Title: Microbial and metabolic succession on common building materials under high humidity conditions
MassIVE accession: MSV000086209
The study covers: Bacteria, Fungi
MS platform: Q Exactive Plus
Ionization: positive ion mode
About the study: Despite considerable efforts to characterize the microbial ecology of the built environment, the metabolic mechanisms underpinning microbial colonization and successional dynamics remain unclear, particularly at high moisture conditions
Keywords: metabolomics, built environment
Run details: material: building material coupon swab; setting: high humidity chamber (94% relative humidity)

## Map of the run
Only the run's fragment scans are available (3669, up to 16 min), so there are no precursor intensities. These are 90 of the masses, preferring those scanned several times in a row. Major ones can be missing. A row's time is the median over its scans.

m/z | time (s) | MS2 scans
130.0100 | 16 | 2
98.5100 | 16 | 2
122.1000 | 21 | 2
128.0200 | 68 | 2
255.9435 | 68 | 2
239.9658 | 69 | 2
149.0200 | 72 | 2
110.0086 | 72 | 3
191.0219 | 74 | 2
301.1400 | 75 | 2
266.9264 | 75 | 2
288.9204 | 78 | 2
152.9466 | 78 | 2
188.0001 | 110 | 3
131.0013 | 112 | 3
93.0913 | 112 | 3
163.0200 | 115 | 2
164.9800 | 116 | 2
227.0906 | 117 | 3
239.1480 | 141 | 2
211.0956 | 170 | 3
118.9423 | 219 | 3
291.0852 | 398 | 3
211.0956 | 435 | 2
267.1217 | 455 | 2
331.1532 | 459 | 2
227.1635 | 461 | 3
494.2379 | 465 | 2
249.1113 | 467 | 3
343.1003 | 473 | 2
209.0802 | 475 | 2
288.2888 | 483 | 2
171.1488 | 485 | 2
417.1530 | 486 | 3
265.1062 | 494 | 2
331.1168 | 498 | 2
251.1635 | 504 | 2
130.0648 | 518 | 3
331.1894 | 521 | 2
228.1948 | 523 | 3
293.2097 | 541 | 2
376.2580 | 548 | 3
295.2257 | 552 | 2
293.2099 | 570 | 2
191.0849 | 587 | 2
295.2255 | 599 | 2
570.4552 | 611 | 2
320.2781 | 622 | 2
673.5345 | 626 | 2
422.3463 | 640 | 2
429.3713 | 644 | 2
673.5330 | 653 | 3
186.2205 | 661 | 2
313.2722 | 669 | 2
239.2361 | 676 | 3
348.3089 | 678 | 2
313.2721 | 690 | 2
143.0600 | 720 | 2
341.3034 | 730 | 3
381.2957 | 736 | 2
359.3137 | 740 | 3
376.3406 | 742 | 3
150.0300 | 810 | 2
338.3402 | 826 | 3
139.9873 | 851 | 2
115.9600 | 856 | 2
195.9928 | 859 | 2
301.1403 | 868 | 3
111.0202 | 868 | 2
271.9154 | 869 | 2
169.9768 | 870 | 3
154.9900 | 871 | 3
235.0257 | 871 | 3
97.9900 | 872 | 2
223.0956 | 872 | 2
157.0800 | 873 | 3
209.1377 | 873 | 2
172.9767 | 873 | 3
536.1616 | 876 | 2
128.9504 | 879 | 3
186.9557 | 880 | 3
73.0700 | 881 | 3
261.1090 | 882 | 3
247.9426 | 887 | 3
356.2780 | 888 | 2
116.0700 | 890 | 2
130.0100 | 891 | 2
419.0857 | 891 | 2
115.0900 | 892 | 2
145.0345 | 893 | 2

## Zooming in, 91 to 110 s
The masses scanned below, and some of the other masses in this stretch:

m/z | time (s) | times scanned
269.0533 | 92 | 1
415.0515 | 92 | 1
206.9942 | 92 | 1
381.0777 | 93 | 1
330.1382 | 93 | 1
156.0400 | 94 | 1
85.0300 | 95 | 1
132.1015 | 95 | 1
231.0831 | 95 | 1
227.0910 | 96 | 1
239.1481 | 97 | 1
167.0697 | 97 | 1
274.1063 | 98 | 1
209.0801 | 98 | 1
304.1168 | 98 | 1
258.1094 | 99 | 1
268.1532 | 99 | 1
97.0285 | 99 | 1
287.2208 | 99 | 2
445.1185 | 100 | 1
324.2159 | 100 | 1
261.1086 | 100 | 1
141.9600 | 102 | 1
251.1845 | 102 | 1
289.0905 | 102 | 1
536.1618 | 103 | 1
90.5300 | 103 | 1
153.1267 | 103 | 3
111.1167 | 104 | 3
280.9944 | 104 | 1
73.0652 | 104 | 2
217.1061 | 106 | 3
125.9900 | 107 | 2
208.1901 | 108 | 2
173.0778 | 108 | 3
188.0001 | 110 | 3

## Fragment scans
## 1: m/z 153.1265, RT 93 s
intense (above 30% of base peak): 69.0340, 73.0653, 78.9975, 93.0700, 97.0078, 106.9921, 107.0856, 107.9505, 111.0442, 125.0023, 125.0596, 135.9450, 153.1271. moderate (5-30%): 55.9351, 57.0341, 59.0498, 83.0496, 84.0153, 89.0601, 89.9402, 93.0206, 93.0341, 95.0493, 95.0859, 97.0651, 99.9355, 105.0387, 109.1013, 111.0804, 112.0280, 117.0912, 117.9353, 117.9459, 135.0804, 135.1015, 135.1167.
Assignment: C10H17O+; most likely C10H16O as [M+H]+. No structure assigned. Some main peaks are unassigned, so the spectrum may be mixed.

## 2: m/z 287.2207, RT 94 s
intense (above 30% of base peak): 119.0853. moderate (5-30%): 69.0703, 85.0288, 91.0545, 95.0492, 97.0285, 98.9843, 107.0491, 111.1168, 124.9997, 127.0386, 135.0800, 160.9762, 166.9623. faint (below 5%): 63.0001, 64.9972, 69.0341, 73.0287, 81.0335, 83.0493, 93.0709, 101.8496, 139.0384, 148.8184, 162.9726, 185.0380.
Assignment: [M+H]+ of C16H30O4, probably 2,2,4-Trimethyl-1,3-pentadienol diisobutyrate, CC(C)C(=O)OCC(C)(C)C(OC(=O)C(C)C)C(C)C. (p = 0.79).
Structure candidates for C16H30O4 [M+H]+, most likely first: 2,2,4-Trimethyl-1,3-pentadienol diisobutyrate, CC(C)C(=O)OCC(C)(C)C(OC(=O)C(C)C)C(C)C: 0.79; other: 0.21
Peak assignments: 135.0800 C9H11O+; 127.0386 C6H7O3+; 119.0853 C9H11+; 111.1168 C8H15+; 107.0491 C7H7O+; 97.0285 C5H5O2+; 95.0492 C6H7O+; 91.0545 C7H7+; 85.0288 C4H5O2+; 69.0703 C5H9+

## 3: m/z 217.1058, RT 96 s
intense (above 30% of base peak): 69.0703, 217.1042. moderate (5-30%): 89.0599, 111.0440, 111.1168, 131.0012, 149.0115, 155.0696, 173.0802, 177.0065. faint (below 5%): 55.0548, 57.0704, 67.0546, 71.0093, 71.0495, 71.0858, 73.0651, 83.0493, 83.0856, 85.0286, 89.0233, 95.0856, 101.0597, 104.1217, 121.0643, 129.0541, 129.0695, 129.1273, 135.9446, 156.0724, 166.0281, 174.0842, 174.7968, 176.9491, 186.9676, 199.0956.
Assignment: Ranked ion formulas (unconfirmed): C10H17O5+, score 0.77; C9H14N4NaO+, score 0.22. Top candidate: [M+H]+ of C10H16O5. Assuming C10H17O5+: assigned ions: 199.0956 C10H15O4+, 173.0802 C8H13O4+, 155.0696 C8H11O3+, 129.0541 C6H9O3+, 111.1168 C8H15+, 111.0440 C6H7O2+, 101.0597 C5H9O2+, 89.0599 C4H9O2+, 83.0493 C5H7O+, 69.0703 C5H9+, 57.0704 C4H9+, 55.0548 C4H7+. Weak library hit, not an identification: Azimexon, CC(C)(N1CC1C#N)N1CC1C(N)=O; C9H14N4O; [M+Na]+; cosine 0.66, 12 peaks.

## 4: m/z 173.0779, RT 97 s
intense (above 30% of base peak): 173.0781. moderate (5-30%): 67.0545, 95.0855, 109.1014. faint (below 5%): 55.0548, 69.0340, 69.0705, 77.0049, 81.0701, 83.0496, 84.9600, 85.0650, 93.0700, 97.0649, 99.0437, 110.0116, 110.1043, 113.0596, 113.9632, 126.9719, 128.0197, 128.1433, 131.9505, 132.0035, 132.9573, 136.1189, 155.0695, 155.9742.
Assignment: Best ion formula, uncertain: C6H14NaO4+. A better scan would help confirm this.

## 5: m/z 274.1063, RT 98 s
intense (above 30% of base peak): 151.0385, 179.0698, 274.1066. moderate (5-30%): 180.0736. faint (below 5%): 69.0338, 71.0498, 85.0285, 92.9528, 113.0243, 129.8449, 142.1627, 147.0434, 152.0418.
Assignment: Best ion formula, uncertain: C15H16NO4+. A better scan would help confirm this. (p = 0.69).
Peak assignments: 274.1066 precursor; 179.0698 C10H11O3+; 151.0385 C8H7O3+

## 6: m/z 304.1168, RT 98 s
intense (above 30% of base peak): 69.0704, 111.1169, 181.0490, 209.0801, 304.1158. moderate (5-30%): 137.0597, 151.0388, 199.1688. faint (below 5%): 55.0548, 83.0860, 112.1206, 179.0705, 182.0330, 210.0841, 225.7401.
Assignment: Reads as metal adduct ion. (p = 0.55)

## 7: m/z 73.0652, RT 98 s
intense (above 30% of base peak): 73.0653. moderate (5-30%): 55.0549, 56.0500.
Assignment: C4H9O+; most likely C4H8O as [M+H]+. No structure assigned.

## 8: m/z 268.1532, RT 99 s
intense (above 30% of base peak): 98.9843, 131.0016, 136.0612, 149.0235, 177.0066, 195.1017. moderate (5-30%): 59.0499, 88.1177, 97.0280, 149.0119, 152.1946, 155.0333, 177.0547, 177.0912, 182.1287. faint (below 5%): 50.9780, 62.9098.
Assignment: Best ion formula, uncertain: C14H22NO4+. A better scan would help confirm this. Some main peaks are unassigned, so the spectrum may be mixed.

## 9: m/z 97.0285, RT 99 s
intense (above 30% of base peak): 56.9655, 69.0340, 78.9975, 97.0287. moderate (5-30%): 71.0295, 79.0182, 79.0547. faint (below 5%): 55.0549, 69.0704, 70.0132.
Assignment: Best ion formula, uncertain: C5H5O2+.

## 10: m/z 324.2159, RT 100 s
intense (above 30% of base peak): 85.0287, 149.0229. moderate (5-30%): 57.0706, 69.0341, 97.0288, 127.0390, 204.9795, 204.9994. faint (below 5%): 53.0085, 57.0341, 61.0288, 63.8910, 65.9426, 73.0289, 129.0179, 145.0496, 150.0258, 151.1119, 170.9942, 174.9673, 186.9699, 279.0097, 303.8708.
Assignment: C18H30NO4+; most likely C18H26O4 as [M+NH4]+. No structure assigned. (p = 0.74). Likely class: Benzene and substituted derivatives.
Peak assignments: 149.0229 C8H5O3+; 145.0496 C6H9O4+; 127.0390 C6H7O3+; 97.0288 C5H5O2+; 85.0287 C4H5O2+; 73.0289 C3H5O2+; 69.0341 C4H5O+; 61.0288 C2H5O2+; 57.0706 C4H9+; 57.0341 C3H5O+

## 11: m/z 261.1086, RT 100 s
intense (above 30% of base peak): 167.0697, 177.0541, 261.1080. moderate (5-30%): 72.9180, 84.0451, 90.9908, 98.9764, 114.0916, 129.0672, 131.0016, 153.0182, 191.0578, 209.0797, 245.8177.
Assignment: Best ion formula, uncertain: C13H18NaO4+. (p = 0.51).
Peak assignments: 261.1080 precursor; 209.0797 C11H13O4+; 177.0541 C10H9O3+; 167.0697 C9H11O3+; 153.0182 C7H5O4+

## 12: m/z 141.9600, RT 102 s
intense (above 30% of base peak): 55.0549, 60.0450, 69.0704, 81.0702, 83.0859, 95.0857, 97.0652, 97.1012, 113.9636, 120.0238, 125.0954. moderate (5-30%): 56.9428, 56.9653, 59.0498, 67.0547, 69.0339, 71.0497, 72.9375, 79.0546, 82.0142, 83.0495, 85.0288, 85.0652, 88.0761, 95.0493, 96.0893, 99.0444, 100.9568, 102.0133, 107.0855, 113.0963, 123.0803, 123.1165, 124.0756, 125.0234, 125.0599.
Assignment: No confident match or formula.

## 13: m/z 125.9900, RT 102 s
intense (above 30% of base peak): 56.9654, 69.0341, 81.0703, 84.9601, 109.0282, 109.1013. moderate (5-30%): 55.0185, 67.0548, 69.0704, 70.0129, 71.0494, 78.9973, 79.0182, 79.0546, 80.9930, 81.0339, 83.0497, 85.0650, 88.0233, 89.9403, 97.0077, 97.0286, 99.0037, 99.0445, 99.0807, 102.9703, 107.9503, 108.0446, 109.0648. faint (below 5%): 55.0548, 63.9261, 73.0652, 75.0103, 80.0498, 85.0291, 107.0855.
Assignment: Unassigned.

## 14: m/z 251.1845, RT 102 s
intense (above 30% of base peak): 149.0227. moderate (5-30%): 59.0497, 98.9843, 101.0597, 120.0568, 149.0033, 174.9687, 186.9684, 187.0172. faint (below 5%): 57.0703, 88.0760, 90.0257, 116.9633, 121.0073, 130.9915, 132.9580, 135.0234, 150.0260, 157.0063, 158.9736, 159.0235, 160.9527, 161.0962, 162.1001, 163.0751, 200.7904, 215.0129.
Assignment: Best ion formula, uncertain: C12H27O5+. The call may need more than this one scan. Some main peaks are unassigned, so the spectrum may be mixed.

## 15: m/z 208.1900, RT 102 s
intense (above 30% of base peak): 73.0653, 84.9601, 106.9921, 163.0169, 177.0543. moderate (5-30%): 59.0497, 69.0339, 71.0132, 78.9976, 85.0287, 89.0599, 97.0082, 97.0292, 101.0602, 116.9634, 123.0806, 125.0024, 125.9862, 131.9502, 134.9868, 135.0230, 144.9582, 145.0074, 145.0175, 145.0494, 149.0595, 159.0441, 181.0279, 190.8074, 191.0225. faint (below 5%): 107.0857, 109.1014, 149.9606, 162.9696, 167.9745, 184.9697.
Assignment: Best ion formula, uncertain: C10H26NO3+. Some main peaks are unassigned, so the spectrum may be mixed.

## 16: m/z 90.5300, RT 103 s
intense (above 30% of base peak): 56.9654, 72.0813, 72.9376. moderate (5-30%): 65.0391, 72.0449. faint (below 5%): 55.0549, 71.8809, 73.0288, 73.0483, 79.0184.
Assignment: Unknown.

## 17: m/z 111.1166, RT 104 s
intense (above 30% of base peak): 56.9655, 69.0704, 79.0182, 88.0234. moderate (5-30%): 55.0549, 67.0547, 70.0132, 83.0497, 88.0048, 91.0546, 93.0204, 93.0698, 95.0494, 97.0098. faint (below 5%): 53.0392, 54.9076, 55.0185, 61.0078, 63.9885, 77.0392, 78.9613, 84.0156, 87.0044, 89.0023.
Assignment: Composition C8H15+; not identified further. A better scan would help confirm this. Some main peaks are unassigned, so the spectrum may be mixed.

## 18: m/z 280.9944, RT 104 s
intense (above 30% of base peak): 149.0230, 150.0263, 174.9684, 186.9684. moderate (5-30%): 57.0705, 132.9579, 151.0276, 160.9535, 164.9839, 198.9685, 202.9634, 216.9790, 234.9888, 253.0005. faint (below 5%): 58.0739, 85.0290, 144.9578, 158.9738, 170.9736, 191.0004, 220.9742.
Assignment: Reads as inorganic or metal-containing ion. (p = 0.80)

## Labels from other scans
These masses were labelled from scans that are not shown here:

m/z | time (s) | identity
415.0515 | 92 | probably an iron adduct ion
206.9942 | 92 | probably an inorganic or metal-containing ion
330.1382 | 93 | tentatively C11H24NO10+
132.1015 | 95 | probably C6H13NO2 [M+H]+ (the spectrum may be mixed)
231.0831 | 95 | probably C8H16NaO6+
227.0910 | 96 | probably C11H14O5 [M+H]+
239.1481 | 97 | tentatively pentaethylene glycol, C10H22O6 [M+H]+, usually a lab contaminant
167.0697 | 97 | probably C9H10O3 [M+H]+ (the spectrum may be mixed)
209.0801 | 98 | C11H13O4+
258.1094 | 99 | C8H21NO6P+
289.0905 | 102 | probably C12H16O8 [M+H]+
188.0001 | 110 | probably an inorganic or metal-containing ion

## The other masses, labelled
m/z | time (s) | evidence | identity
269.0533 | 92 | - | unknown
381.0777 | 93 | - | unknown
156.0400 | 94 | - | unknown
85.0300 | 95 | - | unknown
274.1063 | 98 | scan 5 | tentatively C15H16NO4+
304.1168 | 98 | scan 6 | probably a metal adduct ion
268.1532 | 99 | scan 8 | tentatively C14H22NO4+ (the spectrum may be mixed)
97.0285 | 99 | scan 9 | tentatively C5H5O2+
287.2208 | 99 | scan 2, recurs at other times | likely 2,2,4-Trimethyl-1,3-pentadienol diisobutyrate, C16H30O4 [M+H]+, usually a lab contaminant (perhaps background, or a peak's tail)
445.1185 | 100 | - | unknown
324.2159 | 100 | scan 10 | probably C18H26O4 [M+NH4]+
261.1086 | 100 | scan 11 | tentatively C13H18NaO4+
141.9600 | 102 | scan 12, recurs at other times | unknown (perhaps background, or a peak's tail)
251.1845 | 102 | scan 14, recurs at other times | tentatively C12H27O5+ (the spectrum may be mixed) (perhaps background, or a peak's tail)
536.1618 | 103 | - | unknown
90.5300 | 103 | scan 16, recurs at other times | unknown (perhaps background, or a peak's tail)
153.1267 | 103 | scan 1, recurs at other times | probably C10H16O [M+H]+ (the spectrum may be mixed) (perhaps background, or a peak's tail)
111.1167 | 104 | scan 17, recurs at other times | probably C8H15+ (the spectrum may be mixed) (perhaps background, or a peak's tail)
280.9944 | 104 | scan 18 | probably an inorganic or metal-containing ion
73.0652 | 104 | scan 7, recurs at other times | probably C4H8O [M+H]+ (perhaps background, or a peak's tail)
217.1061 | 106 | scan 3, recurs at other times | unknown (perhaps background, or a peak's tail)
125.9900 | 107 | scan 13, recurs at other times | unknown (perhaps background, or a peak's tail)
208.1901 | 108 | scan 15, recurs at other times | tentatively C10H26NO3+ (the spectrum may be mixed) (perhaps background, or a peak's tail)
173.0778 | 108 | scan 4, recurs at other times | tentatively C6H14NaO4+ (perhaps background, or a peak's tail)